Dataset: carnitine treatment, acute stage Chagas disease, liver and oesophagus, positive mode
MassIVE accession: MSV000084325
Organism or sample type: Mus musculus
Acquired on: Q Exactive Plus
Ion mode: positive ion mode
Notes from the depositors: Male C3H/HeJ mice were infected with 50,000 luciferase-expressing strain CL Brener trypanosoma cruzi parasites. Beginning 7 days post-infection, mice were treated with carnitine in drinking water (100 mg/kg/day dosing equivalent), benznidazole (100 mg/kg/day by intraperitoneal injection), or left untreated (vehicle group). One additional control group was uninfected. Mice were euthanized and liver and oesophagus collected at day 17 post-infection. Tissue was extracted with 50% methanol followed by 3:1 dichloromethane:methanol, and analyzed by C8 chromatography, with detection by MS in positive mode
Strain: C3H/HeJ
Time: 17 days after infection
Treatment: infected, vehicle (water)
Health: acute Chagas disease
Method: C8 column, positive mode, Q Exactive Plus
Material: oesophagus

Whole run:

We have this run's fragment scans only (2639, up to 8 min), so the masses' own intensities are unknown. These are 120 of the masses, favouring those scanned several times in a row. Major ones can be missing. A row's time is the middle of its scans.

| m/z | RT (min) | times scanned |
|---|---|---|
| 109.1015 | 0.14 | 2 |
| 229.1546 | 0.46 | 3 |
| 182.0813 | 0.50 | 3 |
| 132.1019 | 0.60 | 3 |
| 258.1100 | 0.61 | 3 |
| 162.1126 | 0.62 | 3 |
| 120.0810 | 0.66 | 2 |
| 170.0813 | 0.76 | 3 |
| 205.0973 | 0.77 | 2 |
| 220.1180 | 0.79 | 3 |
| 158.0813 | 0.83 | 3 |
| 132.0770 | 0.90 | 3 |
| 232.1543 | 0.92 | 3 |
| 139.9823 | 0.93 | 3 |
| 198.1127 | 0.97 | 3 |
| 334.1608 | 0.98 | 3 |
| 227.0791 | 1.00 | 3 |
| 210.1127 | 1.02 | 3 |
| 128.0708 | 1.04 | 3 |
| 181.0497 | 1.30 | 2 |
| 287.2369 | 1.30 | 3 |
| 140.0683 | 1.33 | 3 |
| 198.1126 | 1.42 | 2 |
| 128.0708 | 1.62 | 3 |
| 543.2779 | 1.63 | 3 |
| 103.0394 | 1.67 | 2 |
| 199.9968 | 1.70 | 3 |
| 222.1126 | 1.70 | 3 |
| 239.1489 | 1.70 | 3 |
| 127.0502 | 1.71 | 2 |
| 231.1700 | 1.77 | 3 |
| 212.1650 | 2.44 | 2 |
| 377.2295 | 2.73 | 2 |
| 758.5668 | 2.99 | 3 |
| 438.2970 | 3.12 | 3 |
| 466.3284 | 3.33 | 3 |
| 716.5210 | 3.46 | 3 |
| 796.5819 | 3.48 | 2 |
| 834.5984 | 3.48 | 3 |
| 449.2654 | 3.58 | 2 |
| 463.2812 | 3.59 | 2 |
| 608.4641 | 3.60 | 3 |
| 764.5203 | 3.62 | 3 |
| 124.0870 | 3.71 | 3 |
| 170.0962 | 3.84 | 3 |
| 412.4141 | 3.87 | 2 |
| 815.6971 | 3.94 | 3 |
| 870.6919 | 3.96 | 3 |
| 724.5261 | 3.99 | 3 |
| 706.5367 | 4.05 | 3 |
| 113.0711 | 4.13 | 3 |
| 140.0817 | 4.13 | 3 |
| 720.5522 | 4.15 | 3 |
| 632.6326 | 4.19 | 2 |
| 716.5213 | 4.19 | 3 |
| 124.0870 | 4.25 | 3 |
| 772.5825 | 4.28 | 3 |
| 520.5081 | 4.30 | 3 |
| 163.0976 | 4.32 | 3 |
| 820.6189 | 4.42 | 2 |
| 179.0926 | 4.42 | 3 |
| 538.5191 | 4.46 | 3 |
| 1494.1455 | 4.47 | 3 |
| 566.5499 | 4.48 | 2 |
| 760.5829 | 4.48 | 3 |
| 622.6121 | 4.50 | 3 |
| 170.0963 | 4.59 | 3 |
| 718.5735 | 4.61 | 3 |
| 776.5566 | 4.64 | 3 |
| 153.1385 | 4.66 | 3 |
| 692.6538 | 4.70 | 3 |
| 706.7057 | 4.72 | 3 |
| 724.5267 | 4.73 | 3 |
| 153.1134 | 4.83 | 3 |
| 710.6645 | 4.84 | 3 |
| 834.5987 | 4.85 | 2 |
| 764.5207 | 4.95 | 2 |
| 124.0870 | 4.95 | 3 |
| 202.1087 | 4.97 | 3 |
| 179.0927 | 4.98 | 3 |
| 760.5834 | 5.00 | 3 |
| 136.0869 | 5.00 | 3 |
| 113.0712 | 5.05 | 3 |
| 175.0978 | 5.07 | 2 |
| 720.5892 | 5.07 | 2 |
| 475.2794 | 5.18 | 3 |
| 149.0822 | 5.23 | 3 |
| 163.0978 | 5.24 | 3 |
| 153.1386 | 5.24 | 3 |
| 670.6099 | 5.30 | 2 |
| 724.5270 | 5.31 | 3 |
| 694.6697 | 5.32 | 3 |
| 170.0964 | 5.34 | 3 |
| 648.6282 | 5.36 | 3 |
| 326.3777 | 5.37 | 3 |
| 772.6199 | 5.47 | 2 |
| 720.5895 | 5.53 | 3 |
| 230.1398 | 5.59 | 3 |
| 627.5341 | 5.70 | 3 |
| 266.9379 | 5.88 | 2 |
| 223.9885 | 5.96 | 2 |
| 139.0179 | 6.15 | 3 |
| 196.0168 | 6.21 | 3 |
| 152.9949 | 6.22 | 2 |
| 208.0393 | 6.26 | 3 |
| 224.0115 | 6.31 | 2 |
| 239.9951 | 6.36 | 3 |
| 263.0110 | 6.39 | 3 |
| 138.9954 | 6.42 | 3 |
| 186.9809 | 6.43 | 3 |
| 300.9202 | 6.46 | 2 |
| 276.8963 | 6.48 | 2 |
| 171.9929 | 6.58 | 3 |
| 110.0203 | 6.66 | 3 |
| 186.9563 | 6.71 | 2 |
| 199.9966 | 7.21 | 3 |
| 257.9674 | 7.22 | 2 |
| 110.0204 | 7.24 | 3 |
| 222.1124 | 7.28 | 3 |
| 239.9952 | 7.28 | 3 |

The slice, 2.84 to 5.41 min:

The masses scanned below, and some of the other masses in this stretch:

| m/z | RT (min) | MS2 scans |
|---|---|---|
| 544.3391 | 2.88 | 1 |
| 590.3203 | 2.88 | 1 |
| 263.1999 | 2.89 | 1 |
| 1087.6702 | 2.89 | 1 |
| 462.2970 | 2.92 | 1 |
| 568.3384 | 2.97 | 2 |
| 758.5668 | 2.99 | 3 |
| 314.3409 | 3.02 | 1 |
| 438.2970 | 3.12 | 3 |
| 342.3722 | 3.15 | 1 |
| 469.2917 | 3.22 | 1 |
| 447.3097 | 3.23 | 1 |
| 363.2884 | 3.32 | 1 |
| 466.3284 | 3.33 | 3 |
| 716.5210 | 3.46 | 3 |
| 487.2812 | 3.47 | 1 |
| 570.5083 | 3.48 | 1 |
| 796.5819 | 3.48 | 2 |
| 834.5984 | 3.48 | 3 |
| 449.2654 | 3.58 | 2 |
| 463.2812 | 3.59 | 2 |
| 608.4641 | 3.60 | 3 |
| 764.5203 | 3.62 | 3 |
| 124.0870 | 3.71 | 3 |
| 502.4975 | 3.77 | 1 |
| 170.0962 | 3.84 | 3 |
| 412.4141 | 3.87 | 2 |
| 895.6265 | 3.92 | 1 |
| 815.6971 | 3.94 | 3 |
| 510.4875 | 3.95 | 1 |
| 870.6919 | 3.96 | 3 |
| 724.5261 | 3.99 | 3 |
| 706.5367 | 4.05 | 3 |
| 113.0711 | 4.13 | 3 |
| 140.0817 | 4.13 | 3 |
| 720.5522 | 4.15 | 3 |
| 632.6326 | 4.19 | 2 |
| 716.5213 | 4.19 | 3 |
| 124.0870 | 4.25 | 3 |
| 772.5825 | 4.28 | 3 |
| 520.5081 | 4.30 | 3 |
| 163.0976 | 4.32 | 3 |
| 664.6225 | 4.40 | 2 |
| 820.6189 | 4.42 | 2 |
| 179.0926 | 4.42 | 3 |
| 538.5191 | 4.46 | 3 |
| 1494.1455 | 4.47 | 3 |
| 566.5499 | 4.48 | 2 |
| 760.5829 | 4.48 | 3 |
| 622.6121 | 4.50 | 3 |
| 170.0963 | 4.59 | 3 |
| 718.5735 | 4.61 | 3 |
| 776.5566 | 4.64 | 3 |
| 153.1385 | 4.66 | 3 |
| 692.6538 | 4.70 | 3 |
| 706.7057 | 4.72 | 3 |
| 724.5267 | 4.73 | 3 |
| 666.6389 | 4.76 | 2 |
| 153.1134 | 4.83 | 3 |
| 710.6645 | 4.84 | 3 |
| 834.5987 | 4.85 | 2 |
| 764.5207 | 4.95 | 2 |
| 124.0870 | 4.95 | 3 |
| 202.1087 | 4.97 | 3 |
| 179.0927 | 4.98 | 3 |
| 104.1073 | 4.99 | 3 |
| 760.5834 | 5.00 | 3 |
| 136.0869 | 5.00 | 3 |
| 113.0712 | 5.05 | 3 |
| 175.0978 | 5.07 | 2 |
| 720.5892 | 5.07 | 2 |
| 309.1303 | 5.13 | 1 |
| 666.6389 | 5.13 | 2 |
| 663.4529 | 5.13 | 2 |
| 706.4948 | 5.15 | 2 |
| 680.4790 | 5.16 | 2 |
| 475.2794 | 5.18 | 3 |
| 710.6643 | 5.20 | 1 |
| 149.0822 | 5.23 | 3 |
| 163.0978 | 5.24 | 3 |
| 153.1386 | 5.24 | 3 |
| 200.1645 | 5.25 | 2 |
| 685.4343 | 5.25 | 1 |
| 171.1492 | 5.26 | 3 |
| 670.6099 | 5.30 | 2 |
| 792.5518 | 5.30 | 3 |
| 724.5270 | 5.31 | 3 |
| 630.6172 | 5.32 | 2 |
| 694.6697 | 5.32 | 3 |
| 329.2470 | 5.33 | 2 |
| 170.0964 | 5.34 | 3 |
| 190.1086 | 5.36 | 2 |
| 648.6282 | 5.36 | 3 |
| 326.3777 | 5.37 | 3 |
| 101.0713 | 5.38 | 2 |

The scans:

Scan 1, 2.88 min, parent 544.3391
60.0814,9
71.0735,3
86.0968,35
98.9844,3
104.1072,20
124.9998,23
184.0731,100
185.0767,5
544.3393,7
Tentative composition C26H52NNaO7P+. Class: Glycerophospholipids. Another ion of the same compound would help confirm this.
Assigned peaks:
- m/z 544.3393 C26H52NNaO7P+ (precursor)
- m/z 104.1072 C5H14NO+
- m/z 86.0968 C5H12N+
- m/z 60.0814 C3H10N+

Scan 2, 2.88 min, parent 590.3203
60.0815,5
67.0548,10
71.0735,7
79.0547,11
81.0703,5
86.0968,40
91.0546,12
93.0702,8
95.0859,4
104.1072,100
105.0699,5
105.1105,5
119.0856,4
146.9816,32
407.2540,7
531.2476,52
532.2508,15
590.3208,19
Tentatively the lipid LPC 22:6 (C30H50NO7P, [M+Na]+).
Assigned peaks:
- m/z 590.3208 C30H50NNaO7P+ (precursor)
- m/z 531.2476 C27H41NaO7P+
- m/z 407.2540 C18H41NaO6P+
- m/z 146.9816 C2H5NaO4P+
- m/z 119.0856 C9H11+
- m/z 105.0699 C8H9+
- m/z 104.1072 C5H14NO+
- m/z 95.0859 C7H11+
- m/z 93.0702 C7H9+
- m/z 91.0546 C7H7+
- m/z 86.0968 C5H12N+
- m/z 81.0703 C6H9+
- m/z 79.0547 C6H7+
- m/z 67.0548 C5H7+
- m/z 60.0815 C3H10N+

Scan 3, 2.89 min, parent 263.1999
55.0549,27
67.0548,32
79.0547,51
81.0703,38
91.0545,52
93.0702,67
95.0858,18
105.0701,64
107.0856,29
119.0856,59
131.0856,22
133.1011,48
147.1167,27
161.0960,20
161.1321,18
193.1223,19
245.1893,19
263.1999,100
Tentatively the lipid FA 17:3;O (C17H28O3, [M+H-H2O]+).
Assigned peaks:
- m/z 263.1999 C17H27O2+ (precursor)
- m/z 245.1893 C17H25O+
- m/z 193.1223 C12H17O2+
- m/z 161.1321 C12H17+
- m/z 161.0960 C11H13O+
- m/z 147.1167 C11H15+
- m/z 133.1011 C10H13+
- m/z 131.0856 C10H11+
- m/z 119.0856 C9H11+
- m/z 107.0856 C8H11+
- m/z 105.0701 C8H9+
- m/z 95.0858 C7H11+
- m/z 93.0702 C7H9+
- m/z 91.0545 C7H7+
- m/z 81.0703 C6H9+
- m/z 79.0547 C6H7+
- m/z 67.0548 C5H7+
- m/z 55.0549 C4H7+

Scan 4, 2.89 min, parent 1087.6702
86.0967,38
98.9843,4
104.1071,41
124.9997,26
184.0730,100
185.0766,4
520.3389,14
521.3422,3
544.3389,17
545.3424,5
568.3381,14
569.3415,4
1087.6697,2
Tentative composition C56H101N2O14P2+.
Assigned peaks:
- m/z 1087.6697 C56H101N2O14P2+ (precursor)
- m/z 184.0730 C5H15NO4P+
- m/z 124.9997 C2H6O4P+
- m/z 104.1071 C5H14NO+
- m/z 86.0967 C5H12N+

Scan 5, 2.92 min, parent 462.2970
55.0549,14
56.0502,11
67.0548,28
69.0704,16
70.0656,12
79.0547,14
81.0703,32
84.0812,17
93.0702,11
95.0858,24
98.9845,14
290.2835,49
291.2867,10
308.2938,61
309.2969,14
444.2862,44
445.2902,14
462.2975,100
Ion formula C23H45NO6P+; adduct and structure open. Class: Glycerophospholipids.
Assigned peaks:
- m/z 462.2975 C23H45NO6P+ (precursor)
- m/z 444.2862 C23H43NO5P+
- m/z 308.2938 C20H38NO+
- m/z 290.2835 C20H36N+
- m/z 98.9845 H4O4P+
- m/z 95.0858 C7H11+
- m/z 93.0702 C7H9+
- m/z 84.0812 C5H10N+
- m/z 81.0703 C6H9+
- m/z 79.0547 C6H7+
- m/z 70.0656 C4H8N+
- m/z 69.0704 C5H9+
- m/z 67.0548 C5H7+
- m/z 56.0502 C3H6N+
- m/z 55.0549 C4H7+

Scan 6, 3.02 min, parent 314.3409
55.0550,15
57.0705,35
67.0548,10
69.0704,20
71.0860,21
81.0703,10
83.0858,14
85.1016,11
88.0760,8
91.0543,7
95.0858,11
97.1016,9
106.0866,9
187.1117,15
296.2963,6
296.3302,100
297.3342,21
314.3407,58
Tentative composition C20H44NO+.
Assigned peaks:
- m/z 314.3407 C20H44NO+ (precursor)
- m/z 296.3302 C20H42N+
- m/z 97.1016 C7H13+
- m/z 95.0858 C7H11+
- m/z 88.0760 C4H10NO+
- m/z 85.1016 C6H13+
- m/z 83.0858 C6H11+
- m/z 81.0703 C6H9+
- m/z 71.0860 C5H11+
- m/z 69.0704 C5H9+
- m/z 67.0548 C5H7+
- m/z 57.0705 C4H9+
- m/z 55.0550 C4H7+

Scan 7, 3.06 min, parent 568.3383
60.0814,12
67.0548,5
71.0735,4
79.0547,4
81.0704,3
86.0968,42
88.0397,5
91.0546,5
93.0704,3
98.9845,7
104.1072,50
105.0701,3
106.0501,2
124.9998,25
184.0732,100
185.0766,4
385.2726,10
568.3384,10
Appears at about the same time as scan 2, and the two masses fit one molecule, C30H50NO7P, as [M+Na]+ there and [M+H]+ here. Level 3: LPC 22:6 | C30H50NO7P | [M+H]+.
Assigned peaks:
- m/z 568.3384 C30H51NO7P+ (precursor)
- m/z 184.0732 C5H15NO4P+
- m/z 124.9998 C2H6O4P+
- m/z 104.1072 C5H14NO+
- m/z 98.9845 H4O4P+
- m/z 91.0546 C7H7+
- m/z 88.0397 C3H6NO2+
- m/z 86.0968 C5H12N+
- m/z 67.0548 C5H7+
- m/z 60.0814 C3H10N+

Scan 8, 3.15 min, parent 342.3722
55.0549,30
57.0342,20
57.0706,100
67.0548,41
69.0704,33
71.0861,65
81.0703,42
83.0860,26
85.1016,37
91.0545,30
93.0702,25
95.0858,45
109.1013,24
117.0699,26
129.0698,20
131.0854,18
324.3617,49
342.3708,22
Tentative composition C22H48NO+.
Assigned peaks:
- m/z 342.3708 C22H48NO+ (precursor)
- m/z 324.3617 C22H46N+
- m/z 109.1013 C8H13+
- m/z 95.0858 C7H11+
- m/z 85.1016 C6H13+
- m/z 83.0860 C6H11+
- m/z 81.0703 C6H9+
- m/z 71.0861 C5H11+
- m/z 69.0704 C5H9+
- m/z 67.0548 C5H7+
- m/z 57.0706 C4H9+
- m/z 57.0342 C3H5O+
- m/z 55.0549 C4H7+

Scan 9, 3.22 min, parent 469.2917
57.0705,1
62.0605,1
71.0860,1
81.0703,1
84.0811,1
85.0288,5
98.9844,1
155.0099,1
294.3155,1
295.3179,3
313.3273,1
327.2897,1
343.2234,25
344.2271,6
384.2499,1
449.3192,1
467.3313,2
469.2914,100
Ion formula C27H42NaO5+; adduct and structure open. Another ion of the same compound would help confirm this.
Assigned peaks:
- m/z 469.2914 C27H42NaO5+ (precursor)
- m/z 343.2234 C20H32NaO3+
- m/z 327.2897 C20H39O3+
- m/z 85.0288 C4H5O2+

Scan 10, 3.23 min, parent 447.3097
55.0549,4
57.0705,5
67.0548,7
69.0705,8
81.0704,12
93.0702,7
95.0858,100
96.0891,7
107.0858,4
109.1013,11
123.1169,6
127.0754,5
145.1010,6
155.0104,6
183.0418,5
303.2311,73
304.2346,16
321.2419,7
Ion formula C27H43O5+; adduct and structure open.
Ranked candidates for C27H42O5 [M+H]+:
- CC(C)CCCC(C)C1CCC2C(=CC(=O)OC3(C)CCC(O)CC3=O)C(=O)CCC21C 0.19
- none of these 0.81
Assigned peaks:
- m/z 321.2419 C20H33O3+
- m/z 303.2311 C20H31O2+
- m/z 145.1010 C11H13+
- m/z 127.0754 C7H11O2+
- m/z 123.1169 C9H15+
- m/z 109.1013 C8H13+
- m/z 107.0858 C8H11+
- m/z 95.0858 C7H11+
- m/z 93.0702 C7H9+
- m/z 81.0704 C6H9+
- m/z 69.0705 C5H9+
- m/z 67.0548 C5H7+
- m/z 57.0705 C4H9+
- m/z 55.0549 C4H7+

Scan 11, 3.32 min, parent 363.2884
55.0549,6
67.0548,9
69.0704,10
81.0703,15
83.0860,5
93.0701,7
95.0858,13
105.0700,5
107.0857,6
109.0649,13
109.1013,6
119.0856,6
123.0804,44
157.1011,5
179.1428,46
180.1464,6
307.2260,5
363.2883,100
Level 3: related to FA 18:3 ethyl ester, with +C3H4O (+56.0262 Da). Formula C23H38O3, [M+H]+. The formula is firmer than the structure.
Assigned peaks:
- m/z 363.2883 C23H39O3+ (precursor)
- m/z 179.1428 C12H19O+
- m/z 123.0804 C8H11O+
- m/z 119.0856 C9H11+
- m/z 109.1013 C8H13+
- m/z 107.0857 C8H11+
- m/z 105.0700 C8H9+
- m/z 95.0858 C7H11+
- m/z 93.0701 C7H9+
- m/z 83.0860 C6H11+
- m/z 81.0703 C6H9+
- m/z 69.0704 C5H9+
- m/z 67.0548 C5H7+
- m/z 55.0549 C4H7+

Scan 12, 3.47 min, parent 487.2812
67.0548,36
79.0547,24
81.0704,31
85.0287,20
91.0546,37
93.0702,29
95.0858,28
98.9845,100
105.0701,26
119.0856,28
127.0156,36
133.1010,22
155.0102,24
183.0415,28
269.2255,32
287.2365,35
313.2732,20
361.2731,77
Likely formula C25H43O7P ([M+H]+, ion C25H44O7P+). Class: Glycerophospholipids.
Ranked candidates for C25H43O7P [M+H]+:
- CCCCCC=CCC=CCC=CCC=CCCCC(=O)OCC(O)COP(=O)(O)OCC (in silico) 0.17
- CCCCCC=CCC=CCC=CCC=CCCCC(=O)OC(CO)COP(=O)(O)OCC (in silico) 0.04
- none of these 0.79
Assigned peaks:
- m/z 361.2731 C23H37O3+
- m/z 313.2732 C19H37O3+
- m/z 287.2365 C20H31O+
- m/z 269.2255 C20H29+
- m/z 183.0415 C5H12O5P+
- m/z 155.0102 C3H8O5P+
- m/z 133.1010 C10H13+
- m/z 127.0156 C2H8O4P+
- m/z 119.0856 C9H11+
- m/z 105.0701 C8H9+
- m/z 98.9845 H4O4P+
- m/z 95.0858 C7H11+
- m/z 93.0702 C7H9+
- m/z 91.0546 C7H7+
- m/z 85.0287 C4H5O2+
- m/z 81.0704 C6H9+
- m/z 79.0547 C6H7+
- m/z 67.0548 C5H7+

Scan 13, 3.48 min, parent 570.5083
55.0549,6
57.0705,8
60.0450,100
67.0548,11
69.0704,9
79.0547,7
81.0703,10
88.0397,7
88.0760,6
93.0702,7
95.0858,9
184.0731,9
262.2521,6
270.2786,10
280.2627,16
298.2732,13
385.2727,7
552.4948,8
Ion formula C34H68NO5+; adduct and structure open.
Assigned peaks:
- m/z 298.2732 C18H36NO2+
- m/z 280.2627 C18H34NO+
- m/z 270.2786 C17H36NO+
- m/z 262.2521 C18H32N+
- m/z 95.0858 C7H11+
- m/z 93.0702 C7H9+
- m/z 88.0760 C4H10NO+
- m/z 88.0397 C3H6NO2+
- m/z 81.0703 C6H9+
- m/z 79.0547 C6H7+
- m/z 69.0704 C5H9+
- m/z 67.0548 C5H7+
- m/z 60.0450 C2H6NO+
- m/z 57.0705 C4H9+
- m/z 55.0549 C4H7+

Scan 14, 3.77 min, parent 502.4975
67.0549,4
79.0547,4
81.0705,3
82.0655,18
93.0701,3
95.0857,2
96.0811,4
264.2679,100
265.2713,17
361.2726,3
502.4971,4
Ion formula C34H64NO+; adduct and structure open.
Assigned peaks:
- m/z 502.4971 C34H64NO+ (precursor)
- m/z 264.2679 C18H34N+
- m/z 82.0655 C5H8N+

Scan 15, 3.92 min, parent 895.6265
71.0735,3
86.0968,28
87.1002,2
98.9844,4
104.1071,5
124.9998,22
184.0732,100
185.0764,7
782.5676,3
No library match. No formula scored well. Fragments with one fitting formula: 104.1071 C5H14NO+, 86.0968 C5H12N+.

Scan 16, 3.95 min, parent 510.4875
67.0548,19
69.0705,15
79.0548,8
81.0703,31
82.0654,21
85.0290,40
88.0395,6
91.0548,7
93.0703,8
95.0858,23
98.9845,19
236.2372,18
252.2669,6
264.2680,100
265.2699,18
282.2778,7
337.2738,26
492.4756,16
Cer 18:1;O2/14:0, C32H63NO3, [M+H]+; ceramide by its class-specific fragments.
Assigned peaks:
- m/z 264.2680 C18H34N+
- m/z 236.2372 C16H30N+
- m/z 95.0858 C7H11+
- m/z 93.0703 C7H9+
- m/z 91.0548 C7H7+
- m/z 88.0395 C3H6NO2+
- m/z 85.0290 C4H5O2+
- m/z 82.0654 C5H8N+
- m/z 81.0703 C6H9+
- m/z 79.0548 C6H7+
- m/z 69.0705 C5H9+
- m/z 67.0548 C5H7+

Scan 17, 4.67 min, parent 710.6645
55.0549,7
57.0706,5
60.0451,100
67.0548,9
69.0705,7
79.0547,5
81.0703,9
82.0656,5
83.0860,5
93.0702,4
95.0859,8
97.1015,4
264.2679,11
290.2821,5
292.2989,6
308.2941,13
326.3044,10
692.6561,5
Ion formula C44H88NO5+; adduct and structure open. Class: Sphingolipids.
Assigned peaks:
- m/z 692.6561 C44H86NO4+
- m/z 326.3044 C20H40NO2+
- m/z 308.2941 C20H38NO+
- m/z 292.2989 C20H38N+
- m/z 264.2679 C18H34N+
- m/z 97.1015 C7H13+
- m/z 95.0859 C7H11+
- m/z 93.0702 C7H9+
- m/z 83.0860 C6H11+
- m/z 82.0656 C5H8N+
- m/z 81.0703 C6H9+
- m/z 79.0547 C6H7+
- m/z 69.0705 C5H9+
- m/z 67.0548 C5H7+
- m/z 60.0451 C2H6NO+
- m/z 57.0706 C4H9+
- m/z 55.0549 C4H7+

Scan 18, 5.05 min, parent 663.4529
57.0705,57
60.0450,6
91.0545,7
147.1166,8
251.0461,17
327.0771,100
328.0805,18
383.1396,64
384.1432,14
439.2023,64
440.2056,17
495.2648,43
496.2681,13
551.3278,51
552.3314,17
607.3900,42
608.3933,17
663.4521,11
Formula C42H63O4P, ion [M+H]+. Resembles Tris(2,4-di-tert-butylphenyl)phosphate (CC(C)(C)c1ccc(OP(=O)(Oc2ccc(C(C)(C)C)cc2C(C)(C)C)Oc2ccc(C(C)(C)C)cc2C(C)(C)C)c(C(C)(C)C)c1) but not peak for peak; possibly an isomer. Belongs to Organic acids and derivatives / Organic phosphoric acids and derivatives.
Assigned peaks:
- m/z 663.4521 C42H64O4P+ (precursor)
- m/z 607.3900 C38H56O4P+
- m/z 551.3278 C34H48O4P+
- m/z 495.2648 C30H40O4P+
- m/z 439.2023 C26H32O4P+
- m/z 383.1396 C22H24O4P+
- m/z 327.0771 C18H16O4P+

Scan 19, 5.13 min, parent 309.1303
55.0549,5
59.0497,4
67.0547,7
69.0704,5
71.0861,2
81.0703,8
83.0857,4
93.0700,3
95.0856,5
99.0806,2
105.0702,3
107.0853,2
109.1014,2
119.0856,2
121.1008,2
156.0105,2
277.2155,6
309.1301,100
Likely formula C14H22O6 ([M+Na]+, ion C14H22NaO6+). This scan alone may not settle the call.
Assigned peaks:
- m/z 309.1301 C14H22NaO6+ (precursor)
- m/z 121.1008 C9H13+
- m/z 119.0856 C9H11+
- m/z 109.1014 C8H13+
- m/z 107.0853 C8H11+
- m/z 105.0702 C8H9+
- m/z 99.0806 C6H11O+
- m/z 95.0856 C7H11+
- m/z 93.0700 C7H9+
- m/z 83.0857 C6H11+
- m/z 81.0703 C6H9+
- m/z 71.0861 C5H11+
- m/z 69.0704 C5H9+
- m/z 67.0547 C5H7+
- m/z 59.0497 C3H7O+
- m/z 55.0549 C4H7+

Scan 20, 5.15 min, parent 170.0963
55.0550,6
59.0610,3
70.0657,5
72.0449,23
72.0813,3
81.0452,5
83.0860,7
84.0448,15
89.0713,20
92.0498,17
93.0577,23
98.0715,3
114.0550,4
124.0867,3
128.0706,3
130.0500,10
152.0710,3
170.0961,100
Ion formula C12H12N+; adduct and structure open.

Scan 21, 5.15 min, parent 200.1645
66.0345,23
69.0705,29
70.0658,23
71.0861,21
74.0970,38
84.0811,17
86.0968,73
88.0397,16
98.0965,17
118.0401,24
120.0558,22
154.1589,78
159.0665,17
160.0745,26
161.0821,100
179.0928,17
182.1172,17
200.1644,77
Likely formula C11H21NO2 ([M+H]+, ion C11H22NO2+).
Assigned peaks:
- m/z 200.1644 C11H22NO2+ (precursor)
- m/z 154.1589 C10H20N+
- m/z 98.0965 C6H12N+
- m/z 88.0397 C3H6NO2+
- m/z 86.0968 C5H12N+
- m/z 84.0811 C5H10N+
- m/z 74.0970 C4H12N+
- m/z 71.0861 C5H11+
- m/z 70.0658 C4H8N+
- m/z 69.0705 C5H9+
- m/z 66.0345 C4H4N+

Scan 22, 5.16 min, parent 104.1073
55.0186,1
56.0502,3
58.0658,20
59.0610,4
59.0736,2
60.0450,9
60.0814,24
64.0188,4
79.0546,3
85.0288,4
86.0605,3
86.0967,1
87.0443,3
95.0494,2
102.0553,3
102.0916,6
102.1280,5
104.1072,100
Tentative composition C5H14NO+.
Assigned peaks:
- m/z 104.1072 C5H14NO+ (precursor)
- m/z 86.0967 C5H12N+
- m/z 60.0814 C3H10N+
- m/z 60.0450 C2H6NO+
- m/z 58.0658 C3H8N+
- m/z 56.0502 C3H6N+

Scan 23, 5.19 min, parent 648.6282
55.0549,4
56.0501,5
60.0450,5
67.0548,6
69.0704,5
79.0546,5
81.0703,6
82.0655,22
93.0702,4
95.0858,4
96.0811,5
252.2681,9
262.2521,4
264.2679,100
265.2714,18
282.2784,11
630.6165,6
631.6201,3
Level 3: Cer 18:1;O2/24:1 | C42H81NO3 | [M+H]+. Double-bond positions are not determined.
Assigned peaks:
- m/z 630.6165 C42H80NO2+
- m/z 282.2784 C18H36NO+
- m/z 264.2679 C18H34N+
- m/z 262.2521 C18H32N+
- m/z 252.2681 C17H34N+
- m/z 96.0811 C6H10N+
- m/z 95.0858 C7H11+
- m/z 93.0702 C7H9+
- m/z 82.0655 C5H8N+
- m/z 81.0703 C6H9+
- m/z 79.0546 C6H7+
- m/z 69.0704 C5H9+
- m/z 67.0548 C5H7+
- m/z 60.0450 C2H6NO+
- m/z 56.0501 C3H6N+

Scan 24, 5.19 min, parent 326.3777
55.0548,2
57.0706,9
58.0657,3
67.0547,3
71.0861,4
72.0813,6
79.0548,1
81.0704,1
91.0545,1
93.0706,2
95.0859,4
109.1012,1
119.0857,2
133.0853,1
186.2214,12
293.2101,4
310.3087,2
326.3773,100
Likely Didecyl-dimethylammonium, CCCCCCCCCC[N+](C)(C)CCCCCCCCCC or a close isomer (C22H48N, [M]+). Class: Organonitrogen compounds.
Assigned peaks:
- m/z 326.3773 C22H48N+ (precursor)
- m/z 186.2214 C12H28N+
- m/z 72.0813 C4H10N+
- m/z 71.0861 C5H11+
- m/z 58.0657 C3H8N+
- m/z 57.0706 C4H9+
- m/z 55.0548 C4H7+

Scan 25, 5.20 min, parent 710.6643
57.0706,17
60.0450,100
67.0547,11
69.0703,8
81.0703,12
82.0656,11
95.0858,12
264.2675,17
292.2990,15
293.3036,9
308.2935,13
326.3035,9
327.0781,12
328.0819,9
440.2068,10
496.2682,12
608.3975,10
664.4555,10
Likely formula C44H87NO5 ([M+H]+, ion C44H88NO5+).
Assigned peaks:
- m/z 292.2990 C20H38N+
- m/z 95.0858 C7H11+
- m/z 82.0656 C5H8N+
- m/z 81.0703 C6H9+
- m/z 69.0703 C5H9+
- m/z 67.0547 C5H7+
- m/z 60.0450 C2H6NO+
- m/z 57.0706 C4H9+

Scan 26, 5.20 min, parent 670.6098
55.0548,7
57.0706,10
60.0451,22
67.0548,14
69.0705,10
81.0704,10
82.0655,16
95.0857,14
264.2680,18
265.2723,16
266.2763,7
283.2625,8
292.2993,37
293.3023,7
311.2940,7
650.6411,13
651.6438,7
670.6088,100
Appears at about the same time as scan 23, and the two masses fit one molecule, C42H81NO3, as [M+H]+ there and [M+Na]+ here. That would make the ion C42H81NNaO3+.
Assigned peaks:
- m/z 670.6088 C42H81NNaO3+ (precursor)
- m/z 311.2940 C20H39O2+
- m/z 283.2625 C18H35O2+
- m/z 95.0857 C7H11+
- m/z 82.0655 C5H8N+
- m/z 81.0704 C6H9+
- m/z 69.0705 C5H9+
- m/z 67.0548 C5H7+
- m/z 60.0451 C2H6NO+
- m/z 57.0706 C4H9+
- m/z 55.0548 C4H7+

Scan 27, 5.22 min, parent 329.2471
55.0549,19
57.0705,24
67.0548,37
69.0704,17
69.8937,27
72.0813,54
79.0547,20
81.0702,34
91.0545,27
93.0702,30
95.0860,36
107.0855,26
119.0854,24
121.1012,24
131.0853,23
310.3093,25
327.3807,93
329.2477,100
Ion formula C22H33O2+; adduct and structure open.
Assigned peaks:
- m/z 329.2477 C22H33O2+ (precursor)
- m/z 131.0853 C10H11+
- m/z 121.1012 C9H13+
- m/z 119.0854 C9H11+
- m/z 107.0855 C8H11+
- m/z 95.0860 C7H11+
- m/z 93.0702 C7H9+
- m/z 91.0545 C7H7+
- m/z 81.0702 C6H9+
- m/z 79.0547 C6H7+
- m/z 69.0704 C5H9+
- m/z 67.0548 C5H7+
- m/z 57.0705 C4H9+
- m/z 55.0549 C4H7+

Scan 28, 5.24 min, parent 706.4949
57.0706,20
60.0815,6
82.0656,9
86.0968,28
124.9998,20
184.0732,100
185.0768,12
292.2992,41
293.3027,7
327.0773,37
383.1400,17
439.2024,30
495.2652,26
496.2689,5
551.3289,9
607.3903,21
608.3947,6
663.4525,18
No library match. No formula scored well. Fragments with one fitting formula: 86.0968 C5H12N+, 82.0656 C5H8N+, 60.0815 C3H10N+, 57.0706 C4H9+.

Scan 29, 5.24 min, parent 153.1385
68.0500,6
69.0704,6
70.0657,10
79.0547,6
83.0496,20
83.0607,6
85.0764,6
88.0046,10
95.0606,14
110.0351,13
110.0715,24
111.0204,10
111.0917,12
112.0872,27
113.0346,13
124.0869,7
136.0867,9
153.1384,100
Ion formula C9H17N2+; adduct and structure open. This scan alone may not settle the call.

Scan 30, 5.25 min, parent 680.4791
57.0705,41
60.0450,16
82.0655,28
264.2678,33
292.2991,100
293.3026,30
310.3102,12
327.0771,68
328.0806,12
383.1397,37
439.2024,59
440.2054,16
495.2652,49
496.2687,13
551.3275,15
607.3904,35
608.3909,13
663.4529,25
This mass peaks at the same time as that of scan 18, and together they fit one molecule, C42H63O4P, as [M+H]+ there and [M+NH4]+ here. So this ion is probably C42H67NO4P+.
Assigned peaks:
- m/z 663.4529 C42H64O4P+
- m/z 607.3904 C38H56O4P+
- m/z 551.3275 C34H48O4P+
- m/z 495.2652 C30H40O4P+
- m/z 439.2024 C26H32O4P+
- m/z 383.1397 C22H24O4P+
- m/z 327.0771 C18H16O4P+
- m/z 310.3102 C20H40NO+
- m/z 292.2991 C20H38N+
- m/z 264.2678 C18H34N+
- m/z 57.0705 C4H9+

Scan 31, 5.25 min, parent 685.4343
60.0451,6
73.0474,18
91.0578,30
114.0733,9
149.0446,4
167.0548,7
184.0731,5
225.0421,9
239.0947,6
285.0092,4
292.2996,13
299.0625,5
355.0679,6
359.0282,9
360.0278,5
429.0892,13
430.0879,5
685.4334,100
Ion formula C42H63NaO4P+; adduct and structure open. Another ion of the same compound would help confirm this.

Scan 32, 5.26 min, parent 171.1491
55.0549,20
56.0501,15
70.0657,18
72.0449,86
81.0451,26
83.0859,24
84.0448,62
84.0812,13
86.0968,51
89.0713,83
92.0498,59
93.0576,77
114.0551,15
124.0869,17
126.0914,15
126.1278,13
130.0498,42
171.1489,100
Tentative composition C9H19N2O+.
Assigned peaks:
- m/z 171.1489 C9H19N2O+ (precursor)
- m/z 126.1278 C8H16N+
- m/z 126.0914 C7H12NO+
- m/z 93.0576 C6H7N+•
- m/z 92.0498 C6H6N+
- m/z 89.0713 C3H9N2O+
- m/z 86.0968 C5H12N+
- m/z 84.0812 C5H10N+
- m/z 84.0448 C4H6NO+
- m/z 83.0859 C6H11+
- m/z 81.0451 C4H5N2+
- m/z 72.0449 C3H6NO+
- m/z 70.0657 C4H8N+
- m/z 56.0501 C3H6N+
- m/z 55.0549 C4H7+

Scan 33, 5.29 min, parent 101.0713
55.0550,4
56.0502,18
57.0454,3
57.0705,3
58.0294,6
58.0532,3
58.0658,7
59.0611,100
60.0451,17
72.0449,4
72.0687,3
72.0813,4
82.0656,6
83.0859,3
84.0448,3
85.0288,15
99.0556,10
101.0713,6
Likely formula C4H8N2O ([M+H]+, ion C4H9N2O+).
Assigned peaks:
- m/z 101.0713 C4H9N2O+ (precursor)
- m/z 72.0449 C3H6NO+
- m/z 60.0451 C2H6NO+
- m/z 59.0611 C2H7N2+
- m/z 58.0658 C3H8N+
- m/z 58.0294 C2H4NO+
- m/z 56.0502 C3H6N+

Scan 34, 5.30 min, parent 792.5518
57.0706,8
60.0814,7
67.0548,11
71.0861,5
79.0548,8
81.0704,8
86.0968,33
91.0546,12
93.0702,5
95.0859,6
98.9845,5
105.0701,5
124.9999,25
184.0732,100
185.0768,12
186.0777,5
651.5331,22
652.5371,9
Tentative composition C45H79NO8P+. Class: Glycerophospholipids.
Assigned peaks:
- m/z 184.0732 C5H15NO4P+
- m/z 124.9999 C2H6O4P+
- m/z 105.0701 C8H9+
- m/z 98.9845 H4O4P+
- m/z 95.0859 C7H11+
- m/z 93.0702 C7H9+
- m/z 91.0546 C7H7+
- m/z 86.0968 C5H12N+
- m/z 81.0704 C6H9+
- m/z 79.0548 C6H7+
- m/z 71.0861 C5H11+
- m/z 67.0548 C5H7+
- m/z 60.0814 C3H10N+
- m/z 57.0706 C4H9+

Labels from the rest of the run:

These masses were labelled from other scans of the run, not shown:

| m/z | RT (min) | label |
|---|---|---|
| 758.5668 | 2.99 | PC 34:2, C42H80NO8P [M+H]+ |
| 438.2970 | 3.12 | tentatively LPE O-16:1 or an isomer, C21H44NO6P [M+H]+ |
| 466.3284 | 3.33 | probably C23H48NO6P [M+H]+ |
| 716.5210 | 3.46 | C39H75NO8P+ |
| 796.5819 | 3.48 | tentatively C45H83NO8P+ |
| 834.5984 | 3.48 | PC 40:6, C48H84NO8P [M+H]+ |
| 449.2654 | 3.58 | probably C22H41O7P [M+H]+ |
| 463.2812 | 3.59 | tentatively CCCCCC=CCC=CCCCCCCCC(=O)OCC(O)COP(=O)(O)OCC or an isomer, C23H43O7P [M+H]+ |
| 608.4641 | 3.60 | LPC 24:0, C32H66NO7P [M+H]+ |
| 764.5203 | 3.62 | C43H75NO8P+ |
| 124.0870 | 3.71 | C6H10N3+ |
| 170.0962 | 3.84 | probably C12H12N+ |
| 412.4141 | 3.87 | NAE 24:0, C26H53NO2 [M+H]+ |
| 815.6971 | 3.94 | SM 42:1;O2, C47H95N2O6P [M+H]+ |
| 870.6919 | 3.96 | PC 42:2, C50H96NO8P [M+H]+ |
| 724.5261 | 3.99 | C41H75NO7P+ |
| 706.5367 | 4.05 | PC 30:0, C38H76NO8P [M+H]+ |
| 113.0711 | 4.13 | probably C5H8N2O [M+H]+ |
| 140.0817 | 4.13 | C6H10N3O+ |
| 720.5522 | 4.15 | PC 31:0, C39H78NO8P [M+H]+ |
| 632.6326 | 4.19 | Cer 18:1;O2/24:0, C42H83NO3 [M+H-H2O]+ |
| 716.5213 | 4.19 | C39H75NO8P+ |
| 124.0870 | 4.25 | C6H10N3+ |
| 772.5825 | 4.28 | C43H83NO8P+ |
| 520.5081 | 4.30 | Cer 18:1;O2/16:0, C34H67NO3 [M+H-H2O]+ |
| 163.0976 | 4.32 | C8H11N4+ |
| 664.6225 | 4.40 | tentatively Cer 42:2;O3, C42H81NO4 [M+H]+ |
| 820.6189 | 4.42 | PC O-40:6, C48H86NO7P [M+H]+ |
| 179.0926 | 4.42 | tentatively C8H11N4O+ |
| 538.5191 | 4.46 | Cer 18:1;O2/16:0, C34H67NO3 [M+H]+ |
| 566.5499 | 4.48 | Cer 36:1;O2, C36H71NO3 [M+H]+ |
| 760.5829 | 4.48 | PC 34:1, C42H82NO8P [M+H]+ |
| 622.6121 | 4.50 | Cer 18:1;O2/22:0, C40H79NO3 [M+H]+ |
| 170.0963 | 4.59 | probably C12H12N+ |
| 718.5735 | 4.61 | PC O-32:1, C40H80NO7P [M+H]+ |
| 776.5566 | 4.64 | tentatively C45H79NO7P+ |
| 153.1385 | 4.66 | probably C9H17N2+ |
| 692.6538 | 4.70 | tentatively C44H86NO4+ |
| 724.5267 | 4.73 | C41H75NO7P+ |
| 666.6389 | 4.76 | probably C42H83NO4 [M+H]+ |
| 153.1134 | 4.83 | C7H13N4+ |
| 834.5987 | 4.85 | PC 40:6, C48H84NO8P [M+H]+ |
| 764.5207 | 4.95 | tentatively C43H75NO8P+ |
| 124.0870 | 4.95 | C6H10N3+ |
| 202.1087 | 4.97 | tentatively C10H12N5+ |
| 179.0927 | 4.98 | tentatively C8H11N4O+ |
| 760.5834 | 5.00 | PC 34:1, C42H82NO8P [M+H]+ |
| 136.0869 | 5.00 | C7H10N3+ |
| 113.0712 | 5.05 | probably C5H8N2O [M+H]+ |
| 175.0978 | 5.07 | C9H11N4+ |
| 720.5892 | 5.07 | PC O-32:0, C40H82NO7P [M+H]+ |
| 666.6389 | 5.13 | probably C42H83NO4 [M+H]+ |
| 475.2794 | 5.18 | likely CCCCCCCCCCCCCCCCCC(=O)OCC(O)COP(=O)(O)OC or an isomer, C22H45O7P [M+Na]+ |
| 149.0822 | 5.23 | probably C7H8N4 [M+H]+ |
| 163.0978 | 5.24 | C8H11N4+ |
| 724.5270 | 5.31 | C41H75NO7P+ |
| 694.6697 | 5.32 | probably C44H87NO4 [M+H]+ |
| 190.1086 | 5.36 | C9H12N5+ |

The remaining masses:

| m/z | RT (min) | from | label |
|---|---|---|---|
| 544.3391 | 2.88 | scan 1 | tentatively C26H52NNaO7P+ |
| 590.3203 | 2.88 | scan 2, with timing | probably [M+Na]+ of the molecule that gives 568.3384 (LPC 22:6) |
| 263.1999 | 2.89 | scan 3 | tentatively FA 17:3;O, C17H28O3 [M+H-H2O]+ |
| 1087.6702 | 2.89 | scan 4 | tentatively C56H101N2O14P2+ |
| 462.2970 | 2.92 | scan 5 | C23H45NO6P+ |
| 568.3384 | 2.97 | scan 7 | LPC 22:6, C30H50NO7P [M+H]+ |
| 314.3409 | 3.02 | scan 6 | tentatively C20H44NO+ |
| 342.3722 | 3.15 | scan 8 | tentatively C22H48NO+ |
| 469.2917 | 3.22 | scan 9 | probably C27H42NaO5+ |
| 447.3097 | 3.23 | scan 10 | C27H43O5+ |
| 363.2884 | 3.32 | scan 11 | probably C23H38O3 [M+H]+ |
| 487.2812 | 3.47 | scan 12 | probably C25H43O7P [M+H]+ |
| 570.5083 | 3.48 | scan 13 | C34H68NO5+ |
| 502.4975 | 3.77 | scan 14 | C34H64NO+ |
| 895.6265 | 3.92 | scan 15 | unassigned |
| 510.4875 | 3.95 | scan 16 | Cer 18:1;O2/14:0, C32H63NO3 [M+H]+ |
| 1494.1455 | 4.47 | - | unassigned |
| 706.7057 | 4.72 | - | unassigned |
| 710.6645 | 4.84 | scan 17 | C44H88NO5+ |
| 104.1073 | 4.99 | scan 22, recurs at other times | tentatively C5H14NO+ (perhaps background, or a peak's tail) |
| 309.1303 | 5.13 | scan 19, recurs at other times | probably C14H22O6 [M+Na]+ (perhaps background, or a peak's tail) |
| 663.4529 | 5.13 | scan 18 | tentatively Tris(2,4-di-tert-butylphenyl)phosphate or an isomer, C42H63O4P [M+H]+, usually a lab contaminant |
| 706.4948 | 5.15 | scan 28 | unassigned |
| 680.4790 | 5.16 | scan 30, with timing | probably [M+NH4]+ of the molecule that gives 663.4529 (tentatively Tris(2,4-di-tert-butylphenyl)phosphate or an isomer), usually a lab contaminant |
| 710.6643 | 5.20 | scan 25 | probably C44H87NO5 [M+H]+ |
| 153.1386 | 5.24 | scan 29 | probably C9H17N2+ |
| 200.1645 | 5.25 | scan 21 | probably C11H21NO2 [M+H]+ |
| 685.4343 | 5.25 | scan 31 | probably C42H63NaO4P+ |
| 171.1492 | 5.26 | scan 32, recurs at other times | tentatively C9H19N2O+ (perhaps background, or a peak's tail) |
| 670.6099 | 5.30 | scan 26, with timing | probably [M+Na]+ of the molecule that gives 648.6282 (Cer 18:1;O2/24:1) |
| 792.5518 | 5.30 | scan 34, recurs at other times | tentatively C45H79NO8P+ (perhaps background, or a peak's tail) |
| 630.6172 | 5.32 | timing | probably [M+H-H2O]+ of the molecule that gives 648.6282 (Cer 18:1;O2/24:1) |
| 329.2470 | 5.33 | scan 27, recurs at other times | C22H33O2+ (perhaps background, or a peak's tail) |
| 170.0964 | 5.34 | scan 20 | probably C12H12N+ |
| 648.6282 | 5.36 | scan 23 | Cer 18:1;O2/24:1, C42H81NO3 [M+H]+ |
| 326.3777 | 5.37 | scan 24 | likely Didecyl-dimethylammonium or an isomer, C22H48N [M]+, usually a lab contaminant |
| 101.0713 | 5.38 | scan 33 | probably C4H8N2O [M+H]+ |

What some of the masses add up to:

- At 2.97 min, 2 masses probably come from one molecule, LPC 22:6 (C30H50NO7P): 568.3384 [M+H]+ and 590.3203 [M+Na]+.
- At 5.13 min, 2 masses probably come from one molecule, tentatively Tris(2,4-di-tert-butylphenyl)phosphate or an isomer (C42H63O4P), usually a lab contaminant: 663.4529 [M+H]+ and 680.4790 [M+NH4]+.
- At 5.36 min, 3 masses probably come from one molecule, Cer 18:1;O2/24:1 (C42H81NO3): 648.6282 [M+H]+, 670.6099 [M+Na]+ and 630.6172 [M+H-H2O]+.